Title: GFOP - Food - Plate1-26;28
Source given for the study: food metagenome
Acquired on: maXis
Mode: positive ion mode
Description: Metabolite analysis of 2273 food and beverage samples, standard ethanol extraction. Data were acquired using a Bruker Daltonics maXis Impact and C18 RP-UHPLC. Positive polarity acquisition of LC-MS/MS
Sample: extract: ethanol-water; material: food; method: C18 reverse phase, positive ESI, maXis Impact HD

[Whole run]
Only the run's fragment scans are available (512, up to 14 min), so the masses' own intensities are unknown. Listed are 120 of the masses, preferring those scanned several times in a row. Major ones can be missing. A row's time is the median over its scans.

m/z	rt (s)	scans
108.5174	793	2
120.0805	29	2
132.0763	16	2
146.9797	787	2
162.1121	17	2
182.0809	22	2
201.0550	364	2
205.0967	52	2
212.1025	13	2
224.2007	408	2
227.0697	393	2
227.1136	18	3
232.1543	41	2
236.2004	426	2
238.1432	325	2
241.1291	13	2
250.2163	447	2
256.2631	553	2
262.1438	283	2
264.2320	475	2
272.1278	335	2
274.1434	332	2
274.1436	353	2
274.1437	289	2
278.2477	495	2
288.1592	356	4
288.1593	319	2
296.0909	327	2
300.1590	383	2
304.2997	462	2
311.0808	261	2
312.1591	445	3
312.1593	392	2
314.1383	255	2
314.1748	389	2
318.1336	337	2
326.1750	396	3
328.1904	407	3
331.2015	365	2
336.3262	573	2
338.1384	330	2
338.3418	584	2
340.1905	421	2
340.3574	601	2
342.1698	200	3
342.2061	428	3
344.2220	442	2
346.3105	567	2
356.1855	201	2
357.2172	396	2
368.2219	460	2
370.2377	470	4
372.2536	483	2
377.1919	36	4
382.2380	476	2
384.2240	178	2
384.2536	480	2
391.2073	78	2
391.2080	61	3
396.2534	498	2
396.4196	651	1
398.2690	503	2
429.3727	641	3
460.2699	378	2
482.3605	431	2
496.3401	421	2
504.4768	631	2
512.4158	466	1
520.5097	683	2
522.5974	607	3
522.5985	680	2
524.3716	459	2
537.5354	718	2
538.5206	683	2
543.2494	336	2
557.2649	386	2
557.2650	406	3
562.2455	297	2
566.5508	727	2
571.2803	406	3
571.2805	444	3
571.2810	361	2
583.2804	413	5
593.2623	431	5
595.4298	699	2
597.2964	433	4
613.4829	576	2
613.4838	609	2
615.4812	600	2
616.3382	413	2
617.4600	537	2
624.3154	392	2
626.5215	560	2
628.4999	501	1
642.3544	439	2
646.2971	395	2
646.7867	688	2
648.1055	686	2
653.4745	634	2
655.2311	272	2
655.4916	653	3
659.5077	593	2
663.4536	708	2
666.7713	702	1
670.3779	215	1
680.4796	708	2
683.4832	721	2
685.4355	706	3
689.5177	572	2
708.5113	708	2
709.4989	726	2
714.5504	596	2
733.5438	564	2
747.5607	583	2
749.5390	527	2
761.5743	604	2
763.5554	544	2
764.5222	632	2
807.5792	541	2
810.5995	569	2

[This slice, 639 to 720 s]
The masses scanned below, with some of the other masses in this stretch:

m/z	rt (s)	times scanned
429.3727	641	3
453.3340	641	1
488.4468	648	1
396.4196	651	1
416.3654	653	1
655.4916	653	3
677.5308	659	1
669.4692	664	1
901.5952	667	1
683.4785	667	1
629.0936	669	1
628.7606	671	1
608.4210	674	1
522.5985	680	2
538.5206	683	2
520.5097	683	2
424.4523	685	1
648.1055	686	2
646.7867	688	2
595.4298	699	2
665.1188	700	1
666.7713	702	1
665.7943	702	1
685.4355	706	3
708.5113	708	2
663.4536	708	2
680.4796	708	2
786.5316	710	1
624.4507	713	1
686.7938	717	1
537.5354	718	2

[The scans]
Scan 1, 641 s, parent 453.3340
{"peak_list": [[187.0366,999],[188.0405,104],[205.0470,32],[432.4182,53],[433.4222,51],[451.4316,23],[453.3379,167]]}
Ion formula probably C28H46NaO3+.
Candidates for C28H46O3 [M+Na]+, with the chance of each:
  Cc1c(O)cc2c(c1C=O)OC(C)(CCCC(C)CCCC(C)CCCC(C)C)CC2 (11%)
  Cc1cc(O)c(C=O)c2c1OC(C)(CCCC(C)CCCC(C)CCCC(C)C)CC2 (10%)
  CC(=O)c1c(O)ccc2c1OC(C)(CCCC(C)CCCC(C)CCCC(C)C)CC2 (6%)
  CC(=O)c1cc2c(cc1O)OC(C)(CCCC(C)CCCC(C)CCCC(C)C)CC2 (4%)
  not listed (69%)
Assigned peaks:
  187.0366 C9H8NaO3+
  453.3379 precursor

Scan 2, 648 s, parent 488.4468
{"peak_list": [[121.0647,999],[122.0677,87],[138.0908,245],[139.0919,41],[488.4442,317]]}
[M+H]+ of C32H57NO2; a weak lead is N-Tetracosanoyltyramine, CCCCCCCCCCCCCCCCCCCCCCCC(=O)NCCc1ccc(O)cc1 or something close to it.
Assigned peaks:
  121.0647 C8H9O+
  138.0908 C8H12NO+
  488.4442 precursor

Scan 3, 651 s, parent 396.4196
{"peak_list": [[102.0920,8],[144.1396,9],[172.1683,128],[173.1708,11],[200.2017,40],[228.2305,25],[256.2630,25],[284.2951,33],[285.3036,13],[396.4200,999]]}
[M+H]+ of C26H53NO; a weak lead is N-octyloctadecanamide, CCCCCCCCCCCCCCCCCC(=O)NCCCCCCCC or something close to it.
Candidates for C26H53NO [M+H]+, with the chance of each:
  N-octyloctadecanamide, CCCCCCCCCCCCCCCCCC(=O)NCCCCCCCC (13%)
  N-hexadecyldecanamide, CCCCCCCCCCCCCCCCNC(=O)CCCCCCCCC (12%)
  16-methyl-N-octylheptadecanamide, CCCCCCCCNC(=O)CCCCCCCCCCCCCCC(C)C (7%)
  N,N-dioctyldecanamide, CCCCCCCCCC(=O)N(CCCCCCCC)CCCCCCCC (4%)
  not listed (64%)
Assigned peaks:
  102.0920 C5H12NO+
  172.1683 C10H22NO+
  228.2305 C14H30NO+
  256.2630 C16H34NO+
  284.2951 C18H38NO+
  396.4200 precursor

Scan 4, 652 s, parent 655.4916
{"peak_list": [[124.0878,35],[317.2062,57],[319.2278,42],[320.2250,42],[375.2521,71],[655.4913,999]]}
Ion formula probably C39H68NaO6+.
Assigned peaks:
  317.2062 C18H30NaO3+
  375.2521 C23H35O4+
  655.4913 precursor

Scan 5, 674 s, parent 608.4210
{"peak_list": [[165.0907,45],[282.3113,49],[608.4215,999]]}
Ion formula probably C36H60NNaO3P+. This ion alone may not settle the call.

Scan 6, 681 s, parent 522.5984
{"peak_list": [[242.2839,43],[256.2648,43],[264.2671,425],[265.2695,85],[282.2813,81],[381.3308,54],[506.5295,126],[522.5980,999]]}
The ion is C36H76N+. A better scan would help confirm this.

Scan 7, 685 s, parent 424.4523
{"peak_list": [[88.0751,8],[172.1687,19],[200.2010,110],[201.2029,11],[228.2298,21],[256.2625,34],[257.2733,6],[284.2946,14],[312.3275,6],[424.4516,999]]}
Likely formula C28H57NO ([M+H]+, ion C28H58NO+).
Candidates for C28H57NO [M+H]+, with the chance of each:
  N-hexadecyldodecanamide, CCCCCCCCCCCCCCCCNC(=O)CCCCCCCCCCC (46%)
  N-dodecylhexadecanamide, CCCCCCCCCCCCCCCC(=O)NCCCCCCCCCCCC (14%)
  N-octadecyldecanamide, CCCCCCCCCCCCCCCCCCNC(=O)CCCCCCCCC (7%)
  N-octylicosanamide, CCCCCCCCCCCCCCCCCCCC(=O)NCCCCCCCC (4%)
  N-tetradecyltetradecanamide, CCCCCCCCCCCCCCNC(=O)CCCCCCCCCCCCC (3%)
  not listed (26%)
Assigned peaks:
  88.0751 C4H10NO+
  172.1687 C10H22NO+
  200.2010 C12H26NO+
  256.2625 C16H34NO+
  284.2946 C18H38NO+
  424.4516 precursor

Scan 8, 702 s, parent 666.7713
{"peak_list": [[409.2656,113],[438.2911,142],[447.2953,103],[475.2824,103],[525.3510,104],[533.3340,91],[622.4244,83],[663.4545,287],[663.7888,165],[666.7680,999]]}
Reads as inorganic or metal-containing ion. A better scan would help confirm this.

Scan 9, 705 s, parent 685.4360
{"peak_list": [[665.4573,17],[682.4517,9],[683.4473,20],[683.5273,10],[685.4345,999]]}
The ion is C42H63NaO4P+. This ion alone may not settle the call.

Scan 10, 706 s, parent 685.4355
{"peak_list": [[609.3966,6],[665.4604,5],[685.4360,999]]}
Ion formula probably C42H63NaO4P+. This ion alone may not settle the call.

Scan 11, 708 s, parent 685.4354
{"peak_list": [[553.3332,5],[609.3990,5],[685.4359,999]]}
Ion formula probably C42H63NaO4P+. This ion alone may not settle the call.

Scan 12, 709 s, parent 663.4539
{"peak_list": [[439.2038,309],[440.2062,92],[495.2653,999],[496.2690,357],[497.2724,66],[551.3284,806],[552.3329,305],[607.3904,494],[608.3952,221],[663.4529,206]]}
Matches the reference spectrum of Tris(2,4-di-tert-butylphenyl)phosphate. Formula C42H63O4P, ion [M+H]+, structure CC(C)(C)c1ccc(OP(=O)(Oc2ccc(C(C)(C)C)cc2C(C)(C)C)Oc2ccc(C(C)(C)C)cc2C(C)(C)C)c(C(C)(C)C)c1.
Assigned peaks:
  439.2038 C26H32O4P+
  495.2653 C30H40O4P+
  551.3284 C34H48O4P+
  607.3904 C38H56O4P+
  663.4529 precursor

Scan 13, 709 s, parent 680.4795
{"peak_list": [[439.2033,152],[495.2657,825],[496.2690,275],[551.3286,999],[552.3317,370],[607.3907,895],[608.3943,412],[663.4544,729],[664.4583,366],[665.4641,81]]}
Elutes with scan 12, and the two masses fit one molecule, C42H63O4P, as [M+H]+ there and [M+NH4]+ here. Likely Tris(2,4-di-tert-butylphenyl)phosphate, CC(C)(C)c1ccc(OP(=O)(Oc2ccc(C(C)(C)C)cc2C(C)(C)C)Oc2ccc(C(C)(C)C)cc2C(C)(C)C)c(C(C)(C)C)c1 (C42H63O4P, [M+NH4]+).
Candidates for C42H63O4P [M+NH4]+, with the chance of each:
  Tris(2,4-di-tert-butylphenyl)phosphate, CC(C)(C)c1ccc(OP(=O)(Oc2ccc(C(C)(C)C)cc2C(C)(C)C)Oc2ccc(C(C)(C)C)cc2C(C)(C)C)c(C(C)(C)C)c1 (80%)
  not listed (20%)
Assigned peaks:
  439.2033 C26H32O4P+
  495.2657 C30H40O4P+
  551.3286 C34H48O4P+
  607.3907 C38H56O4P+
  663.4544 C42H64O4P+
  664.4583 C42H65O4P+•

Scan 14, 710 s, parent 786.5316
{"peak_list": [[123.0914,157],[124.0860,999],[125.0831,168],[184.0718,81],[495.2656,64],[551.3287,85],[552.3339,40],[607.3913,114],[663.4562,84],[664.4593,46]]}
Fragments with one fitting formula: 124.0860 C6H10N3+, 123.0914 C7H11N2+.

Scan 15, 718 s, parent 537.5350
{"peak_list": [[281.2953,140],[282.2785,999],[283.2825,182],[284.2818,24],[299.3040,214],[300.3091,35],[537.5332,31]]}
[M+H]+ of C34H68N2O2; a weak lead is N-[2-(hexadecanoylamino)ethyl]hexadecanamide, CCCCCCCCCCCCCCCC(=O)NCCNC(=O)CCCCCCCCCCCCCCC or something close to it. Class: Fatty Acyls.
Assigned peaks:
  281.2953 C18H37N2+
  282.2785 C18H36NO+
  299.3040 C18H39N2O+
  537.5332 precursor

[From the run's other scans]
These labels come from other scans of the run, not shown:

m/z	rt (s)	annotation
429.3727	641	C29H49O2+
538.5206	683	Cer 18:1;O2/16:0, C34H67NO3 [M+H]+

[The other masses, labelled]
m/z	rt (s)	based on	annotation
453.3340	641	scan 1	tentatively C28H46NaO3+
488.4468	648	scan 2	tentatively N-Tetracosanoyltyramine or an isomer, C32H57NO2 [M+H]+
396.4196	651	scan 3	tentatively N-octyloctadecanamide or an isomer, C26H53NO [M+H]+, usually a lab contaminant
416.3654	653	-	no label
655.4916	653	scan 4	tentatively C39H68NaO6+
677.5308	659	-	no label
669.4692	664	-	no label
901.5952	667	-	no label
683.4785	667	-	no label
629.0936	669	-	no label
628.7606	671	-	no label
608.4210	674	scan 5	tentatively C36H60NNaO3P+
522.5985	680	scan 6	probably C36H76N+
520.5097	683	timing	probably [M+H-H2O]+ of the molecule that gives 538.5206 (Cer 18:1;O2/16:0)
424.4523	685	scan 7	probably C28H57NO [M+H]+
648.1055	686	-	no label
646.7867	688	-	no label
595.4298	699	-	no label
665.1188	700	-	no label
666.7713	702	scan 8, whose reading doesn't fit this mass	no label
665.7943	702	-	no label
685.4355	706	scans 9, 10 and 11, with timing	probably [M+Na]+ of the molecule that gives 663.4536 (putatively Tris(2,4-di-tert-butylphenyl)phosphate), usually a lab contaminant
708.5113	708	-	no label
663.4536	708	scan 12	putatively Tris(2,4-di-tert-butylphenyl)phosphate, C42H63O4P [M+H]+, usually a lab contaminant
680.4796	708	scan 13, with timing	probably [M+NH4]+ of the molecule that gives 663.4536 (putatively Tris(2,4-di-tert-butylphenyl)phosphate), usually a lab contaminant
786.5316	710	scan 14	no label
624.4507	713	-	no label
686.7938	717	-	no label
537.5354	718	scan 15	tentatively N-[2-(hexadecanoylamino)ethyl]hexadecanamide or an isomer, C34H68N2O2 [M+H]+, usually a lab contaminant

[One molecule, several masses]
- At 683 s, 2 masses probably come from one molecule, Cer 18:1;O2/16:0 (C34H67NO3): 538.5206 [M+H]+ and 520.5097 [M+H-H2O]+.
- At 708 s, 3 masses probably come from one molecule, putatively Tris(2,4-di-tert-butylphenyl)phosphate (C42H63O4P), usually a lab contaminant: 663.4536 [M+H]+, 685.4355 [M+Na]+ and 680.4796 [M+NH4]+.